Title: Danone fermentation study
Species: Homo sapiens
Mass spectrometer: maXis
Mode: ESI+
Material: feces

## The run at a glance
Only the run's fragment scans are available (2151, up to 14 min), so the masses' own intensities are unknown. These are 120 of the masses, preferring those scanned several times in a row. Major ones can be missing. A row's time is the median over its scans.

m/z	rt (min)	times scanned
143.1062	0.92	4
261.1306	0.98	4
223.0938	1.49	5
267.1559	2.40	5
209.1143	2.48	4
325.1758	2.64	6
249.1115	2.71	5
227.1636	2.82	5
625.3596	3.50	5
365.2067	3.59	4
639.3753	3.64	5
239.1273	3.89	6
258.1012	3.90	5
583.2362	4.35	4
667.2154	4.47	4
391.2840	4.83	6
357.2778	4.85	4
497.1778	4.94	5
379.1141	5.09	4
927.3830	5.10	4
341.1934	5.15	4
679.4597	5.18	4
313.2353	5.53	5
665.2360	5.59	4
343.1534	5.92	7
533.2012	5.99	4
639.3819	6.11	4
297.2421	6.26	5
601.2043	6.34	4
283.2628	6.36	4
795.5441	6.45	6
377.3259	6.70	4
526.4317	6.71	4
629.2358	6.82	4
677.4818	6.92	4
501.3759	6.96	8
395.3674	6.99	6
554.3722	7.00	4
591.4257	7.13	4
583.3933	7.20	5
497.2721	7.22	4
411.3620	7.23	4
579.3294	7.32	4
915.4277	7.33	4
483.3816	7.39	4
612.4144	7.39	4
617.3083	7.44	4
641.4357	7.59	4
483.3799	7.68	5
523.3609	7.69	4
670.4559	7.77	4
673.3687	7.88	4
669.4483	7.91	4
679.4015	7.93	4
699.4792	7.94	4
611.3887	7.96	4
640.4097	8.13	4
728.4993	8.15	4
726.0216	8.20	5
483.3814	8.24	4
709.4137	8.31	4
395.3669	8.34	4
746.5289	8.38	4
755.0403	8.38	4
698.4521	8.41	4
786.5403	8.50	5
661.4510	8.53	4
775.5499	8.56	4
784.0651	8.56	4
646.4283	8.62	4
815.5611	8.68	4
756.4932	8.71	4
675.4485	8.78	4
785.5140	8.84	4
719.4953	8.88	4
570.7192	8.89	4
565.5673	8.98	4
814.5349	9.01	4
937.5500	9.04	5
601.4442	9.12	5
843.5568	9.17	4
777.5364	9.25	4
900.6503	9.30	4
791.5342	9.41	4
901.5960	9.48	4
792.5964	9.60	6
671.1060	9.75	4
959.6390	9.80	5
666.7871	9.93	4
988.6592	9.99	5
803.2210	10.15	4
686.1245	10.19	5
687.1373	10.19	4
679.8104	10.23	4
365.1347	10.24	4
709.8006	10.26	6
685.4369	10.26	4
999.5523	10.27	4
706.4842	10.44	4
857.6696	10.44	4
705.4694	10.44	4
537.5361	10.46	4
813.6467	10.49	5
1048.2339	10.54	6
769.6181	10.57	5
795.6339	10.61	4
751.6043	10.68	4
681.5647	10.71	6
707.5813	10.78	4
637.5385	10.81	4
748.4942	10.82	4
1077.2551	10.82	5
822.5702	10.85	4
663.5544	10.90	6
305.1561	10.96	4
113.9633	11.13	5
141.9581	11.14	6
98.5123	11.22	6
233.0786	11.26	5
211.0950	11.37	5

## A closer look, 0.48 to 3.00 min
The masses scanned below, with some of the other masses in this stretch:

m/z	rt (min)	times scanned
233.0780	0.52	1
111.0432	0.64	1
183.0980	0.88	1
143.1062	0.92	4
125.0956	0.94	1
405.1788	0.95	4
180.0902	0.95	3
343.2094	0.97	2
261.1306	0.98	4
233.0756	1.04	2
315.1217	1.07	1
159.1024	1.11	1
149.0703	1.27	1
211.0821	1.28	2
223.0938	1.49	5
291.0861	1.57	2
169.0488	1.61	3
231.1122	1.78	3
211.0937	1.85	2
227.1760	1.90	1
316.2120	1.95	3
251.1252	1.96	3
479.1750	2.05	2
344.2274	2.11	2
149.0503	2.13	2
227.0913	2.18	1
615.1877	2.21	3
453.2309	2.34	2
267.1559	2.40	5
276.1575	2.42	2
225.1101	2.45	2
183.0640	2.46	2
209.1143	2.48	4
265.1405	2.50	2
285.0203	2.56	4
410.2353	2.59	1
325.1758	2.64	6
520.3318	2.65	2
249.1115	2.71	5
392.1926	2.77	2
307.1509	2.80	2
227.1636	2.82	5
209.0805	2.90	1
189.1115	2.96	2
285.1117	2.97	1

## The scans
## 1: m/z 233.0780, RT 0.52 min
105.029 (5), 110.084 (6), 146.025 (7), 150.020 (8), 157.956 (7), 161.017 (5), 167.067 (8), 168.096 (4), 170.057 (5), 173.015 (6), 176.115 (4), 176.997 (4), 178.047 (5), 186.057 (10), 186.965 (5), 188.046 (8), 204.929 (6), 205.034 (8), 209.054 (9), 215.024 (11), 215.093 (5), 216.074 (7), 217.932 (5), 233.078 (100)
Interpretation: Ion formula probably C11H14NaO4+. This scan alone may not settle the call.

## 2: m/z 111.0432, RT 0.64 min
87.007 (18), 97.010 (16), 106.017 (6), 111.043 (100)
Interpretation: Ion formula probably C6H7O2+. This scan alone may not settle the call.

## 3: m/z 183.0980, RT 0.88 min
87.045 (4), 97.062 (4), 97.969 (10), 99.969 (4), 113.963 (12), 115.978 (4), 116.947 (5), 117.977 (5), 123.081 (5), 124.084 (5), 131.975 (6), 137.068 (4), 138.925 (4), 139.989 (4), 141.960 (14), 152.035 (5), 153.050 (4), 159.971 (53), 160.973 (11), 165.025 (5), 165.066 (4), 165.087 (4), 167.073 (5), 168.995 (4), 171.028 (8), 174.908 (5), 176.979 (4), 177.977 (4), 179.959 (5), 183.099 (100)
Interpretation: Likely inorganic or metal-containing ion. This scan alone may not settle the call. (p = 0.77)

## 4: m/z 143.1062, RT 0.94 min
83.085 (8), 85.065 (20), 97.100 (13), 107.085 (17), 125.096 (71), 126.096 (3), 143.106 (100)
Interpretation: The ion is C8H15O2+. (p = 1.00). Class: Lactones.
Assigned peaks: 83.085 = C6H11+ (loss of C2H4O2); 85.065 = C5H9O+ (loss of C3H6O); 107.085 = C8H11+ (loss of 2 H2O); 125.096 = C8H13O+ (loss of H2O); 143.106 = precursor

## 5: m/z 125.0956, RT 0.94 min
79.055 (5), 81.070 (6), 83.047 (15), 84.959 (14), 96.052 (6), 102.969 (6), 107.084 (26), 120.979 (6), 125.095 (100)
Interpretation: The ion is C8H13O+. This scan alone may not settle the call.

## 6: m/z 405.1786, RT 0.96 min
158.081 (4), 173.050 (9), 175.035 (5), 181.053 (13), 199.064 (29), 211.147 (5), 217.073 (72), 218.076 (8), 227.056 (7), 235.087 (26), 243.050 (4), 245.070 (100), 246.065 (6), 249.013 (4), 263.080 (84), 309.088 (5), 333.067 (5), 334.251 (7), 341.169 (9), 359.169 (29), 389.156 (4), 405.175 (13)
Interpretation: Ion formula probably C24H25N2O4+. This scan alone may not settle the call. (p = 0.69).
Assigned peaks: 158.081 = C7H12NO3+; 181.053 = C12H7NO+•; 211.147 = C16H19+; 217.073 = C12H11NO3+•; 235.087 = C15H11N2O+; 245.070 = C16H9N2O+; 263.080 = C16H11N2O2+; 309.088 = C17H13N2O4+ (loss of C7H12)

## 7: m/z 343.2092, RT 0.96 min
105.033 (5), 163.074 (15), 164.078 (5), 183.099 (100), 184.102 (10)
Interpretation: The ion is C16H32NaO6+. (p = 0.97).
Assigned peaks: 105.033 = C7H5O+; 163.074 = C10H11O2+; 183.099 = C8H16NaO3+

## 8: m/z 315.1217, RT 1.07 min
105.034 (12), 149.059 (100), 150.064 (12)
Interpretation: Likely Diethylene glycol dibenzoate, O=C(OCCOCCOC(=O)c1ccccc1)c1ccccc1 (C18H18O5, [M+H]+). This scan alone may not settle the call. (p = 0.83).
Assigned peaks: 105.034 = C7H5O+ benzoyl; 149.059 = C9H9O2+ (piece *CCOC(=O)c1ccccc1)
Possible structures for C18H18O5 [M+H]+ (probability): Diethylene glycol dibenzoate, O=C(OCCOCCOC(=O)c1ccccc1)c1ccccc1, p=83%; not listed, p=17%

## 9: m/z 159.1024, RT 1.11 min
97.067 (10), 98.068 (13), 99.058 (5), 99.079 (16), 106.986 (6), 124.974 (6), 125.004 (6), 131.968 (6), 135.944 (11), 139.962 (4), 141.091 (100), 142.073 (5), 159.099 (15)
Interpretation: Likely formula C8H14O3 ([M+H]+, ion C8H15O3+). This scan alone may not settle the call. (p = 0.77).
Assigned peaks: 99.079 = C6H11O+ (loss of C2H4O2); 141.091 = C8H13O2+ (loss of H2O)

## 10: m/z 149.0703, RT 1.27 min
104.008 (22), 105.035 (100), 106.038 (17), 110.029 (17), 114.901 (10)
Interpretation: The ion is C8H9N2O+. This scan alone may not settle the call.

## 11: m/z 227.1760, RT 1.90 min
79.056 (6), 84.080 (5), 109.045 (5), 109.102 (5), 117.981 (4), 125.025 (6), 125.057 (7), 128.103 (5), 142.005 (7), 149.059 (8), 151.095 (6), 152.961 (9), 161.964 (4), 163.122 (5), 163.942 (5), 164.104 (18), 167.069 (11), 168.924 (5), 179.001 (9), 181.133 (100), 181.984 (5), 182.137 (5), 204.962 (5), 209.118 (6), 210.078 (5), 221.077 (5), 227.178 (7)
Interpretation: Ion formula probably C12H23N2O2+. (p = 0.57).
Assigned peaks: 84.080 = C5H10N+; 109.102 = C8H13+; 163.122 = C10H15N2+; 181.133 = C10H17N2O+ (loss of C2H6O); 227.178 = precursor

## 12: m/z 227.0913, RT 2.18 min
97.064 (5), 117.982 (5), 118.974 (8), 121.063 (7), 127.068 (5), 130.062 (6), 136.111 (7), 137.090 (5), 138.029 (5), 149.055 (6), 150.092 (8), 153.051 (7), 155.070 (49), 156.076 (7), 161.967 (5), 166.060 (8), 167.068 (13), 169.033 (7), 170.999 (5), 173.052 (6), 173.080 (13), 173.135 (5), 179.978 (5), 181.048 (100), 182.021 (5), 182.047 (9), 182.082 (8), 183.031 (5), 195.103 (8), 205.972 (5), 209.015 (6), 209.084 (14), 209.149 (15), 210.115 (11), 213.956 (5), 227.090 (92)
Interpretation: The ion is C11H15O5+. (p = 0.94).
Assigned peaks: 97.064 = C6H9O+; 155.070 = C8H11O3+ (loss of C3H4O2); 173.080 = C8H13O4+ (loss of C3H2O); 181.048 = C9H9O4+ (loss of C2H6O); 227.090 = precursor
Possible structures for C11H14O5 [M+H]+ (probability): COc1cc(C(=O)CCO)cc(OC)c1O, p=12%; ethyl 3,6-dihydroxy-4-methoxy-2-methylbenzoate, CCOC(=O)c1c(O)cc(OC)c(O)c1C, p=3%; not listed, p=85%

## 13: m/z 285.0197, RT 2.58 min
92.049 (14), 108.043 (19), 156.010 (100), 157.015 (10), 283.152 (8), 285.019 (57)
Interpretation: Level 2: Sulfachloropyridazine | C10H9ClN4O2S | [M+H]+ | Nc1ccc(S(=O)(=O)Nc2ccc(Cl)nn2)cc1 Alternative with the same formula: Sulfaclozine (Nc1ccc(S(=O)(=O)Nc2cncc(Cl)n2)cc1). Belongs to Benzenoids / Benzene and substituted derivatives.
Assigned peaks: 92.049 = C6H6N+; 108.043 = C6H6NO+; 156.010 = C4H4N4OS+•; 285.019 = precursor

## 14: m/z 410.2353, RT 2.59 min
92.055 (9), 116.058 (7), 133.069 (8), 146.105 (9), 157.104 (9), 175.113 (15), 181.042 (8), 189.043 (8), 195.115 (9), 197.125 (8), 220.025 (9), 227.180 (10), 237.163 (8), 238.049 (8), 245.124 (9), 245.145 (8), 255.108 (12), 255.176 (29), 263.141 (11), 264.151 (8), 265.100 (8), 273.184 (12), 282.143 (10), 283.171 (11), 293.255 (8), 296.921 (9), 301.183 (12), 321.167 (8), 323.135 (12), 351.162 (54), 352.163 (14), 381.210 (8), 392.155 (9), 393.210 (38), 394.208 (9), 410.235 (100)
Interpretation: Neutral losses: C3H9N to 351.162. Candidate ion formulas, none certain: C22H36NO4S+ 0.52. Under C22H36NO4S+: fragment formulas: 393.210 C22H33O4S+, 381.210 C21H33O4S+, 351.162 C19H27O4S+, 321.167 C22H25S+, 301.183 C16H29O3S+, 283.171 C16H27O2S+, 273.184 C18H25O2+, 263.141 C19H19O+, 255.176 C15H27OS+, 227.180 C17H23+, 157.104 C9H17S+.

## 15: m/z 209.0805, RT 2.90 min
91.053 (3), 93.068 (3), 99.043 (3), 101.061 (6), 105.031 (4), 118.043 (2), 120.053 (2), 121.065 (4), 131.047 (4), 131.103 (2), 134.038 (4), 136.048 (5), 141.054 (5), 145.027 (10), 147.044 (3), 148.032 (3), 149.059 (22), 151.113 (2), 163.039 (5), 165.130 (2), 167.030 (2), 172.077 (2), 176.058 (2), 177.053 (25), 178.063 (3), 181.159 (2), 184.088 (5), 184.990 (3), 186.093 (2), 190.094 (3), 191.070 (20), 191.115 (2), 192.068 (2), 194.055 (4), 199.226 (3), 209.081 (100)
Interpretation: The ion is C11H13O4+. (p = 1.00).
Assigned peaks: 99.043 = C5H7O2+; 121.065 = C8H9O+ (loss of C3H4O3); 141.054 = C7H9O3+ (loss of C4H4O); 145.027 = C9H5O2+; 147.044 = C9H7O2+ (loss of C2H6O2); 149.059 = C9H9O2+ (loss of C2H4O2); 163.039 = C9H7O3+ (loss of C2H6O); 177.053 = C10H9O3+ (loss of CH4O); 191.070 = C11H11O3+ (loss of H2O); 209.081 = precursor
Possible structures for C11H12O4 [M+H]+ (probability): Sinapaldehyde, COc1cc(C=CC=O)cc(OC)c1O, p=26%; COC(=O)C1=CC2OC1(C)C1(CC1)C2=O, p=4%; not listed, p=70%

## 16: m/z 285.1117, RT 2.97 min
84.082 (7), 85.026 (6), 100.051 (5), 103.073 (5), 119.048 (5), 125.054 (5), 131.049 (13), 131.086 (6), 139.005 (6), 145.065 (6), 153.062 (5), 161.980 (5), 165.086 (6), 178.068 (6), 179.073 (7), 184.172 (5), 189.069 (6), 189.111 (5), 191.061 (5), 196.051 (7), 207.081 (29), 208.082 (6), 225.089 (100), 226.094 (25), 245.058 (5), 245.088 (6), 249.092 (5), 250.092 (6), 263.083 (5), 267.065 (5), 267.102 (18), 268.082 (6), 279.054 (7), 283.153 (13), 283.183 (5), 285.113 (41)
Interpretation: Ion formula probably C17H17O4+.

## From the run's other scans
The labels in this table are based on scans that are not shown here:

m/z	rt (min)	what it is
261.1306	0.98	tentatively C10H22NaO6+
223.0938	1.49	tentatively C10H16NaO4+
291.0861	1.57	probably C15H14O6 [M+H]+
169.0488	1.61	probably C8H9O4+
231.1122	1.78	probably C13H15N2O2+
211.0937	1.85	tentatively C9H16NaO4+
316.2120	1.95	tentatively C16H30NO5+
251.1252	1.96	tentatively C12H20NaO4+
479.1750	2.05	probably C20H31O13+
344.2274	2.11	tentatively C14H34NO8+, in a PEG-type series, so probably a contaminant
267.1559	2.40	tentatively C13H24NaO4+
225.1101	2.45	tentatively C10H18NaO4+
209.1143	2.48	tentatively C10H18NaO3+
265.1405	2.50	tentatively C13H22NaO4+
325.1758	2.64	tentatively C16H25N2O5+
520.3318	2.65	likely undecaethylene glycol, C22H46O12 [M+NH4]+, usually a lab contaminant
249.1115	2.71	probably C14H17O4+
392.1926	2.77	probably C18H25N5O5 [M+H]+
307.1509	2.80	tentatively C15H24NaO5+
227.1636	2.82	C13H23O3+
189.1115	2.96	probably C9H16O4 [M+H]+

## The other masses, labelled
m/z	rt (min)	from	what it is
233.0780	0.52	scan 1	tentatively C11H14NaO4+
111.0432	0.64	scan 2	tentatively C6H7O2+
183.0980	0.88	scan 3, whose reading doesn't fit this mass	not assigned
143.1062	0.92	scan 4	C8H15O2+
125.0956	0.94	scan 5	probably C8H13O+
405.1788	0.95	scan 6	tentatively C24H25N2O4+
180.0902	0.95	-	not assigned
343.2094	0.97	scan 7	C16H32NaO6+
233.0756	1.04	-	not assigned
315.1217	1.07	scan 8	likely Diethylene glycol dibenzoate, C18H18O5 [M+H]+, usually a lab contaminant
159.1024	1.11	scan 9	probably C8H14O3 [M+H]+
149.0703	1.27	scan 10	probably C8H9N2O+
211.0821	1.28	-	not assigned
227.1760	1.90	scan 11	tentatively C12H23N2O2+
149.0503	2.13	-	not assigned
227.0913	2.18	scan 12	C11H15O5+
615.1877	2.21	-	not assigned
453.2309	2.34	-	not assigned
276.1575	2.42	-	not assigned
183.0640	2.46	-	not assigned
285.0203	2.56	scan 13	putatively Sulfachloropyridazine or an isomer, C10H9ClN4O2S [M+H]+, often an added standard
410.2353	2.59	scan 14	not assigned
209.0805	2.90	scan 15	C11H13O4+
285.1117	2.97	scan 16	tentatively C17H17O4+